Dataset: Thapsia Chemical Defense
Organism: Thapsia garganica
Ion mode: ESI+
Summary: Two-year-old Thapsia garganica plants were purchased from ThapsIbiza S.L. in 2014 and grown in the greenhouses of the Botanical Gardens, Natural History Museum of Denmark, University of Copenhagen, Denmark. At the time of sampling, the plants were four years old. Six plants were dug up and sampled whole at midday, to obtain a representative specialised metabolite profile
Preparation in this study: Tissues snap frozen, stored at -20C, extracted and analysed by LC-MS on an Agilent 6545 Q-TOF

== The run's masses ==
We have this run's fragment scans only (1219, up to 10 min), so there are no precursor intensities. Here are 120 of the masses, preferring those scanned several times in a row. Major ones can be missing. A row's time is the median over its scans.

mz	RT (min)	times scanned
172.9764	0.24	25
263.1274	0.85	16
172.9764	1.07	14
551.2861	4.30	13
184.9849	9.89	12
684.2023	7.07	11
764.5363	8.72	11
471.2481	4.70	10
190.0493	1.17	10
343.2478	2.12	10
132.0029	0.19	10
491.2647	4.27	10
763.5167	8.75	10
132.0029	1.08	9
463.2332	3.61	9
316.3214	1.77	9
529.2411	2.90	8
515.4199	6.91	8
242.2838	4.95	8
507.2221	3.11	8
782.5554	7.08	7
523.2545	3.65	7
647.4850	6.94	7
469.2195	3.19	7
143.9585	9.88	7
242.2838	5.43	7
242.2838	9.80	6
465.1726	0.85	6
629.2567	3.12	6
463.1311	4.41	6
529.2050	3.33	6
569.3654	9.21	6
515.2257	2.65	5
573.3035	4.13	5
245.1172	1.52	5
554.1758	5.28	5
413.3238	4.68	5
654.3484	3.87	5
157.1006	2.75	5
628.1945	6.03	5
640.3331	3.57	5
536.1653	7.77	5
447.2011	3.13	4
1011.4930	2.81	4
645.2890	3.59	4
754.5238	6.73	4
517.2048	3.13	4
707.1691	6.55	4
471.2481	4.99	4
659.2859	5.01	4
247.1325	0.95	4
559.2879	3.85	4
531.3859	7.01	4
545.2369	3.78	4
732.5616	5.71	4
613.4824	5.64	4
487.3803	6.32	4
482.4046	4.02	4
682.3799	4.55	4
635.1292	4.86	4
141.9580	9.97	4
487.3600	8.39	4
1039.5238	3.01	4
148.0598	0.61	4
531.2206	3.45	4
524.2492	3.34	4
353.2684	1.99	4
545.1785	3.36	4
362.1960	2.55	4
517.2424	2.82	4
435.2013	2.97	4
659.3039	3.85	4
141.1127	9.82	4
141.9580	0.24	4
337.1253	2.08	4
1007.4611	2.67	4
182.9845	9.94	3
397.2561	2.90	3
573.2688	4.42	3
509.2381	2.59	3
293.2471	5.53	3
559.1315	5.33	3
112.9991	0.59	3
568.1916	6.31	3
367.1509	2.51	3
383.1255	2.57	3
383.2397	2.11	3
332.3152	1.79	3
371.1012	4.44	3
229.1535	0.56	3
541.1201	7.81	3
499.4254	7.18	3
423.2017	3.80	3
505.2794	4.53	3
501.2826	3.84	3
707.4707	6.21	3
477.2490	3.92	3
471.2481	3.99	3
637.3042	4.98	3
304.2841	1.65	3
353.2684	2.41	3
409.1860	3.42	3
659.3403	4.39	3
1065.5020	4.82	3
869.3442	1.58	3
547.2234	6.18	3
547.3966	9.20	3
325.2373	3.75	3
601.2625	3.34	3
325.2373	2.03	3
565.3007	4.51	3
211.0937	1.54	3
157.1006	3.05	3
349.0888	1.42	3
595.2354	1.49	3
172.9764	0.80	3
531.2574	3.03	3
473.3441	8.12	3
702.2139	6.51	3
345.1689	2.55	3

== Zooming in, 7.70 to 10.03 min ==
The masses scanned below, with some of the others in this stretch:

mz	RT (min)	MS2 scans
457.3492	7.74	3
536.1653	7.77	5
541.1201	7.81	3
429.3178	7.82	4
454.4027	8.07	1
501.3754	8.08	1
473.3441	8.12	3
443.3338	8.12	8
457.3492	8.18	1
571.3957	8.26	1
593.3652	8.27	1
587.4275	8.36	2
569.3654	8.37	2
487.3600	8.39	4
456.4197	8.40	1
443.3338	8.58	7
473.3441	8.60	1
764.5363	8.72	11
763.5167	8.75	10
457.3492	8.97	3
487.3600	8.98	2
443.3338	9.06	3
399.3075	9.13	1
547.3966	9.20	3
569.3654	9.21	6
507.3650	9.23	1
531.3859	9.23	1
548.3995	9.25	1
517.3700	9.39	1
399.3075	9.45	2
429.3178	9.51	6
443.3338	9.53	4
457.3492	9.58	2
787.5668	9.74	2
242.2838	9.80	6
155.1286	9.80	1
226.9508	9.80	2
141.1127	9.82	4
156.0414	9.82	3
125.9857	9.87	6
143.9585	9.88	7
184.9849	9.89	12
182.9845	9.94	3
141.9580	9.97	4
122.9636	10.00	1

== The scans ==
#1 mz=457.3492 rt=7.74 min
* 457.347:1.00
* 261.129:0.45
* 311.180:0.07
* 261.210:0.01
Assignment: Tentative composition C24H50NaO6+.
Possible structures for C24H50O6 [M+Na]+ (probability): CCCCCCCCCCCCCCOCCOCCOCCOCCOCCO (37%); other (63%)
Peak assignments: m/z 261.129 C10H22NaO6+ (C14H28 lost); m/z 457.347 C24H50NaO6+ (precursor)

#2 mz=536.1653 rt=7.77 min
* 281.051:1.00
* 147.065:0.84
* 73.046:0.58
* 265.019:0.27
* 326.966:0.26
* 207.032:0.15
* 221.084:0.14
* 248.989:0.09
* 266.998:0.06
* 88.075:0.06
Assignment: Likely siloxane background ion.

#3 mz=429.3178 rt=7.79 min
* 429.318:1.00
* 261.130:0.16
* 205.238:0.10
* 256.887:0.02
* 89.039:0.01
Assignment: Tentative composition C22H46NaO6+.
Peak assignments: m/z 261.130 C10H22NaO6+ (C12H24 lost); m/z 429.318 C22H46NaO6+ (precursor)

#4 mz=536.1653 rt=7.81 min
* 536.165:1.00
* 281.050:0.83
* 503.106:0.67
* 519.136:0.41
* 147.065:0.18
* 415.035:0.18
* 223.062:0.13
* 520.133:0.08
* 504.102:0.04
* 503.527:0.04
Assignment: Likely siloxane background ion.

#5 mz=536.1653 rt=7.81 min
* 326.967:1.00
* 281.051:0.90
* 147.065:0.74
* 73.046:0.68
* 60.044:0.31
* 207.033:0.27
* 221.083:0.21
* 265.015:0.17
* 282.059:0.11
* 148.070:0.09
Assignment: Likely siloxane background ion.

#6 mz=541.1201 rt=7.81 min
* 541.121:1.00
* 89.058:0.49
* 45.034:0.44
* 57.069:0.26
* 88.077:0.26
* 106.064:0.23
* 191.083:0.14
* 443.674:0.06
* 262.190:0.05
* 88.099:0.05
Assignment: Low-mass fragments fit 106.064 C7H8N+, 57.069 C4H9+, 45.034 C2H5O+.

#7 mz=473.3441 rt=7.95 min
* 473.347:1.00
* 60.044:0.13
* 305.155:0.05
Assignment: Tentative composition C24H50NaO7+. A better scan would help confirm this.

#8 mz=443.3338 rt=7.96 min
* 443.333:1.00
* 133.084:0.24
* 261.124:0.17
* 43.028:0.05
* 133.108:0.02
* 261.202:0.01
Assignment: Tentative composition C23H48NaO6+. A better scan would help confirm this.

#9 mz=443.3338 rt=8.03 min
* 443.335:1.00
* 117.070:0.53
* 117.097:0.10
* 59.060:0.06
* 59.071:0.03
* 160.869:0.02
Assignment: Tentative composition C23H48NaO6+. A better scan would help confirm this.
Possible structures for C23H48O6 [M+Na]+ (probability): 2-[2-[2-[2-(2-tridecoxyethoxy)ethoxy]ethoxy]ethoxy]ethanol, CCCCCCCCCCCCCOCCOCCOCCOCCOCCO (14%); CCCCCCCCC(CCCC)OCCOCCOCCOCCOCCO (7%); CCCCCCCC(CCCCC)OCCOCCOCCOCCOCCO (5%); CC(C)CCCCCCCCCCOCCOCCOCCOCCOCCO (4%); CCCCCCCCCC(CCC)OCCOCCOCCOCCOCCO (3%); other (67%)
Peak assignments: m/z 117.070 C9H9+; m/z 443.335 C23H48NaO6+ (precursor)

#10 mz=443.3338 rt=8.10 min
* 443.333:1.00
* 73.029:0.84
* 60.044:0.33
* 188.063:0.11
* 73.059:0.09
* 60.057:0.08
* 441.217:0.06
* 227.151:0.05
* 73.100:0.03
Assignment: Tentative composition C23H48NaO6+. A better scan would help confirm this.

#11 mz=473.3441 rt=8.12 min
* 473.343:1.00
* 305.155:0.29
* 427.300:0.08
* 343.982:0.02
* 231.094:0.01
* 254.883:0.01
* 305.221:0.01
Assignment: Tentatively Hexaethylene glycol monododecyl ether, CCCCCCCCCCCCOCCOCCOCCOCCOCCOCCO or a related isomer (C24H50O7, [M+Na]+). Likely class: Organooxygen compounds.
Peak assignments: m/z 305.155 C12H26NaO7+ (C12H24 lost); m/z 427.300 C22H44NaO6+ (C2H6O lost); m/z 473.343 C24H50NaO7+ (precursor)

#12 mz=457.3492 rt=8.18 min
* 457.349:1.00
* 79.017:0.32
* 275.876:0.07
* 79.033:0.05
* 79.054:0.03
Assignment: Tentative composition C24H50NaO6+. A better scan would help confirm this.
Possible structures for C24H50O6 [M+Na]+ (probability): CCCCCCCCCCCCCCOCCOCCOCCOCCOCCO (16%); other (84%)
Peak assignments: m/z 79.017 C5H3O+; m/z 79.054 C6H7+; m/z 457.349 C24H50NaO6+ (precursor)

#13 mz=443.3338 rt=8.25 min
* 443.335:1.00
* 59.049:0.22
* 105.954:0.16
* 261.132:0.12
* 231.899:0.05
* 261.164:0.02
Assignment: Tentative composition C23H48NaO6+. A better scan would help confirm this.

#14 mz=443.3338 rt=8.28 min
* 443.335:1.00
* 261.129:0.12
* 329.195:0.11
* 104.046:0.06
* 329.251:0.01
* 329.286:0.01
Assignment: Tentative composition C23H48NaO6+. A better scan would help confirm this.
Possible structures for C23H48O6 [M+Na]+ (probability): 2-[2-[2-[2-(2-tridecoxyethoxy)ethoxy]ethoxy]ethoxy]ethanol, CCCCCCCCCCCCCOCCOCCOCCOCCOCCO (20%); CC(C)CCCCCCCCCCOCCOCCOCCOCCOCCO (4%); other (76%)
Peak assignments: m/z 261.129 C10H22NaO6+ (C13H26 lost); m/z 443.335 C23H48NaO6+ (precursor)

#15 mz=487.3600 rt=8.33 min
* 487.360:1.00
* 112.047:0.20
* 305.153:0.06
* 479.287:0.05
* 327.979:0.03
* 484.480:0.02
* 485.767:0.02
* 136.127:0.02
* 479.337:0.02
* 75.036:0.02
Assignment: Tentative composition C25H52NaO7+. A better scan would help confirm this.

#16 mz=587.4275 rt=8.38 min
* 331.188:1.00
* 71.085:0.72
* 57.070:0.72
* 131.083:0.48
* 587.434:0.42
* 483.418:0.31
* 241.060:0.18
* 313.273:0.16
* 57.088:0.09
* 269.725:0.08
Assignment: Low-mass fragments fit 71.085 C5H11+, 57.070 C4H9+. Formula candidates: C34H60NaO6+ 0.14.

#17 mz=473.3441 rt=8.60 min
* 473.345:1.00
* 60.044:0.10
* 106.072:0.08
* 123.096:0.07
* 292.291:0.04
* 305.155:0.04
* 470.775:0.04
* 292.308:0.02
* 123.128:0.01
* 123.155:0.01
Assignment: Tentative composition C24H50NaO7+. A better scan would help confirm this.

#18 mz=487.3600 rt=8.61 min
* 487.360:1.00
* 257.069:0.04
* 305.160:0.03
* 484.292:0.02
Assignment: Tentative composition C25H52NaO7+. A better scan would help confirm this.

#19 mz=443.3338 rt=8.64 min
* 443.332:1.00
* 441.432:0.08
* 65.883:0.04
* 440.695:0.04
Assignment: Tentative composition C23H48NaO6+. A better scan would help confirm this.

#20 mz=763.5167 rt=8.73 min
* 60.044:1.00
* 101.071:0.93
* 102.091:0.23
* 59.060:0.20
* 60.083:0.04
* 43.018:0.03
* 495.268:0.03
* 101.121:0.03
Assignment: Low-mass fragments fit 101.071 C4H9N2O+, 60.044 C2H6NO+, 59.060 C2H7N2+.

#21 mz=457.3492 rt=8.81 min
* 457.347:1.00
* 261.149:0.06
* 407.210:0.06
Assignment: Tentative composition C24H50NaO6+. A better scan would help confirm this.

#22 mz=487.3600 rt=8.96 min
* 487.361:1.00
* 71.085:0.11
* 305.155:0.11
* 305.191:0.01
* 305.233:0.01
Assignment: Tentative composition C25H52NaO7+. A better scan would help confirm this.
Possible structures for C25H52O7 [M+Na]+ (probability): CCCCCCCCCCCCCOCCOCCOCCOCCOCCOCCO (35%); CC(C)CCCCCCCCCCOCCOCCOCCOCCOCCOCCO (4%); other (61%)
Peak assignments: m/z 71.085 C5H11+; m/z 305.155 C12H26NaO7+ (C13H26 lost); m/z 305.233 C16H33O5+ (C9H19NaO2 lost); m/z 487.361 C25H52NaO7+ (precursor)

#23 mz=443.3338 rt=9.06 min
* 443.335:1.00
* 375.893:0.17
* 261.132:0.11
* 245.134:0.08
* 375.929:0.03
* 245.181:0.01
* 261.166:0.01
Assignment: The ion is C23H48NaO6+. A better scan would help confirm this.

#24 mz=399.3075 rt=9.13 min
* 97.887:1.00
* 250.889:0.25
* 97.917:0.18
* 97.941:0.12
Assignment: Tentative composition C21H44NaO5+. A better scan would help confirm this. Some main peaks are unassigned, so the spectrum may be mixed.

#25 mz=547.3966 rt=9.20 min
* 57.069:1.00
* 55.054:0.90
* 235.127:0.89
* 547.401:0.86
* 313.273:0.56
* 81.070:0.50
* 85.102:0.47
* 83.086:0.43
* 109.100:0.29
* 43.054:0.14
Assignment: Low-mass fragments fit 109.100 C8H13+, 85.102 C6H13+, 83.086 C6H11+, 81.070 C6H9+, 57.069 C4H9+, 55.054 C4H7+, 43.054 C3H7+. Formula candidates: C28H55N2O8+ 0.15.

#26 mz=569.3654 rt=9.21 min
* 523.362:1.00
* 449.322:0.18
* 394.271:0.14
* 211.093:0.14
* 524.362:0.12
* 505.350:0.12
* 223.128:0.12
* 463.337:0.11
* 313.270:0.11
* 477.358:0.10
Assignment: Mass differences fit CH2O2 + H2O to 505.350.

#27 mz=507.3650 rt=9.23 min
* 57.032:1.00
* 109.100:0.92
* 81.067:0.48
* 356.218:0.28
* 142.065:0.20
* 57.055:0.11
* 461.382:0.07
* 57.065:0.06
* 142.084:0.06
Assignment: Low-mass fragments fit 142.065 C10H8N+, 109.100 C8H13+, 57.032 C3H5O+.

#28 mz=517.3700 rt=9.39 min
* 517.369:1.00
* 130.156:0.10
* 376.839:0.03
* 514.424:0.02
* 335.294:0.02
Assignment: Tentative composition C26H54NaO8+. Another ion of the same compound would help confirm this.

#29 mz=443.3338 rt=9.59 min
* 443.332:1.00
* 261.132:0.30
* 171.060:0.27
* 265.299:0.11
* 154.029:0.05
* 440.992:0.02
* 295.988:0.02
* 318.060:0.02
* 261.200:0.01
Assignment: Tentative composition C23H48NaO6+. A better scan would help confirm this.

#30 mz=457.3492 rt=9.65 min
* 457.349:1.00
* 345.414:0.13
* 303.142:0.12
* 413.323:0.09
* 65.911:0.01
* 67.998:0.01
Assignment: Tentative composition C24H50NaO6+. A better scan would help confirm this.

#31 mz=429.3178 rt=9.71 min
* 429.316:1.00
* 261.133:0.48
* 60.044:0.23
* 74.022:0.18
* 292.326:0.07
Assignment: The ion is C22H46NaO6+. A better scan would help confirm this.

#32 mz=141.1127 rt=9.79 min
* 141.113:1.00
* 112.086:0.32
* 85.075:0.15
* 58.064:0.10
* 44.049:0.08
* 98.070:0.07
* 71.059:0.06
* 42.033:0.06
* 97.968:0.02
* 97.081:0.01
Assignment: C6H12N4, seen as [M+H]+. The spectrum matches Methenamine, C1N2CN3CN1CN(C2)C3 (MSI level 2).
Peak assignments: m/z 42.033 C2H4N+ (C4H9N3 lost); m/z 44.049 C2H6N+ (C4H7N3 lost); m/z 58.064 C3H8N+ (C3H5N3 lost); m/z 71.059 C3H7N2+ (C3H6N2 lost); m/z 85.075 C4H9N2+ (C2H4N2 lost); m/z 98.070 C4H8N3+ (C2H5N lost); m/z 112.086 C5H10N3+ (CH3N lost); m/z 141.113 C6H13N4+ (precursor)

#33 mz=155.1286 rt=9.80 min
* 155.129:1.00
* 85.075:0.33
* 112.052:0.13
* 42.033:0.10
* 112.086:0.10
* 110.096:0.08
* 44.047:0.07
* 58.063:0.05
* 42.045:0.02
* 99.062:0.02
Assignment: Likely formula C7H14N4 ([M+H]+, ion C7H15N4+).
Possible structures (probability): 1,3,6,8-tetrazatricyclo[4.3.1.13,8]undecane, C1CN2CN3CN1CN(C2)C3 as [M+H]+ (12%); 2-methyl-1,3,5,7-tetrazatricyclo[3.3.1.13,7]decane, CC1N2CN3CN(C2)CN1C3 as [M+H]+ (12%); 1-methyl-3,5,7-triaza-1-azoniatricyclo[3.3.1.13,7]decane, C[N+]12CN3CN(CN(C3)C1)C2 as [M]+ (5%); CN1CN2CC(=N)CN(C1)C2 as [M+H]+ (in silico) (3%); other (68%)
Peak assignments: m/z 42.033 C2H4N+ (C5H11N3 lost); m/z 85.075 C4H9N2+ (C3H6N2 lost); m/z 112.086 C5H10N3+ (C2H5N lost); m/z 155.129 C7H15N4+ (precursor)

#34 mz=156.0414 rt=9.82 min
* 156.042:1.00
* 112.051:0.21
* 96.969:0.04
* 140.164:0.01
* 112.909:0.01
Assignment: The ion is C3H11NO4P+. A better scan would help confirm this.
Peak assignments: m/z 96.969 H2O4P+ (C3H9N lost); m/z 156.042 C3H11NO4P+ (precursor)

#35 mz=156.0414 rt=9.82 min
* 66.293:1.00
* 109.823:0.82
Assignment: Tentative composition C3H11NO4P+. A better scan would help confirm this. Some main peaks are unassigned, so the spectrum may be mixed.

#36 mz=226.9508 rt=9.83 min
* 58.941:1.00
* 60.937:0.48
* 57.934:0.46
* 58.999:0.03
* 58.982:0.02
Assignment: Likely salt cluster ion. A better scan would help confirm this.

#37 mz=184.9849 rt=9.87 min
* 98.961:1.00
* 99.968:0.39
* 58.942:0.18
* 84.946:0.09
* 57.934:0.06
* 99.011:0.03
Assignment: Likely inorganic or metal-containing ion.

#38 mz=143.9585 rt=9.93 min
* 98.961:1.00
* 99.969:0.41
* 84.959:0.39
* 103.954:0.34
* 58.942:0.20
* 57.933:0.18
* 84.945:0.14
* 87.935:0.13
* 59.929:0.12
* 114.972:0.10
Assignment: Likely inorganic or metal-containing ion.

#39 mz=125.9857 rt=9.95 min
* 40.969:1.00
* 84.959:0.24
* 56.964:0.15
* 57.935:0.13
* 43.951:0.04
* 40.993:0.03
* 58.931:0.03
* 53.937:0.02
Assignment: Likely inorganic or metal-containing ion.

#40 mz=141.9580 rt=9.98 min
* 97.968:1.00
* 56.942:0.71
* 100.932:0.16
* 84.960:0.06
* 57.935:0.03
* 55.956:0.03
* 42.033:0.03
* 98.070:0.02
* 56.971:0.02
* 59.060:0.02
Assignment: Likely inorganic or metal-containing ion.

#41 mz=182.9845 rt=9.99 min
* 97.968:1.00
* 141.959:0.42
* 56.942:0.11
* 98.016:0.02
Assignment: Likely iron adduct ion: FeC5H7N2O2+.

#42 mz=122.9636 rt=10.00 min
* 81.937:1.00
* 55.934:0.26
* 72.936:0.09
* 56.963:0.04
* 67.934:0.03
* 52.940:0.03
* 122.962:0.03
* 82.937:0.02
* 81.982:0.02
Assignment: Likely inorganic or metal-containing ion.

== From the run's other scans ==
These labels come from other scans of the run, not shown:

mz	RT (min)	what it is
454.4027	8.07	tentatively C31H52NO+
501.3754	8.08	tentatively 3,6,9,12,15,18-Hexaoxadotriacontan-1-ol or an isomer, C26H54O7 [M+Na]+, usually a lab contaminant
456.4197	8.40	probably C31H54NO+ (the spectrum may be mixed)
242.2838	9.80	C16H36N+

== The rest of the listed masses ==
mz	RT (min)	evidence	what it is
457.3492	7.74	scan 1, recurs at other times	tentatively C24H50NaO6+ (perhaps background, or a peak's tail)
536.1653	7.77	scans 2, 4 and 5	probably a siloxane background ion
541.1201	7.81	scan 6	unknown
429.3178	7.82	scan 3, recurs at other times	tentatively C22H46NaO6+ (perhaps background, or a peak's tail)
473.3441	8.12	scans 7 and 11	tentatively Hexaethylene glycol monododecyl ether or an isomer, C24H50O7 [M+Na]+, usually a lab contaminant
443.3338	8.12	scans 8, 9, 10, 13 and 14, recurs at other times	tentatively C23H48NaO6+ (perhaps background, or a peak's tail)
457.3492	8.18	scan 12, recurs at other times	tentatively C24H50NaO6+ (perhaps background, or a peak's tail)
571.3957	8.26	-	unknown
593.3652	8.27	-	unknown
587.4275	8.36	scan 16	unknown
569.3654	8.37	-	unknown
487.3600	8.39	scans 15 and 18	tentatively C25H52NaO7+
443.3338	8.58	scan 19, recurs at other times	tentatively C23H48NaO6+ (perhaps background, or a peak's tail)
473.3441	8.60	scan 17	tentatively C24H50NaO7+
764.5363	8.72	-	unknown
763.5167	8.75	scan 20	unknown
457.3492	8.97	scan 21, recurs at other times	tentatively C24H50NaO6+ (perhaps background, or a peak's tail)
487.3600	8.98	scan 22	tentatively C25H52NaO7+
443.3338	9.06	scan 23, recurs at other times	probably C23H48NaO6+ (perhaps background, or a peak's tail)
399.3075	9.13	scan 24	tentatively C21H44NaO5+ (the spectrum may be mixed)
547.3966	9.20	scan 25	unknown
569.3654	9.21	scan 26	unknown
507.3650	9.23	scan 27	unknown
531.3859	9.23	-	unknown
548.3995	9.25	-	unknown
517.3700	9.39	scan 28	tentatively C26H54NaO8+
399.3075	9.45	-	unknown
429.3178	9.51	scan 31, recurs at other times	probably C22H46NaO6+ (perhaps background, or a peak's tail)
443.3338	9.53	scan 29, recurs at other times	tentatively C23H48NaO6+ (perhaps background, or a peak's tail)
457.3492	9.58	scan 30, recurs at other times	tentatively C24H50NaO6+ (perhaps background, or a peak's tail)
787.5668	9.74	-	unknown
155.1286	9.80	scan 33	probably C7H14N4 [M+H]+
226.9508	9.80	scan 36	probably a salt cluster ion
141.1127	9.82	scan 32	putatively Methenamine, C6H12N4 [M+H]+, usually a lab contaminant
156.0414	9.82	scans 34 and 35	probably C3H11NO4P+
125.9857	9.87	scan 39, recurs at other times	probably an inorganic or metal-containing ion (perhaps background, or a peak's tail)
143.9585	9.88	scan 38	probably an inorganic or metal-containing ion
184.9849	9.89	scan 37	probably an inorganic or metal-containing ion
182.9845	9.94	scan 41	probably an iron adduct ion
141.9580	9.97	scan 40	probably an inorganic or metal-containing ion
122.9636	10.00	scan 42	probably an inorganic or metal-containing ion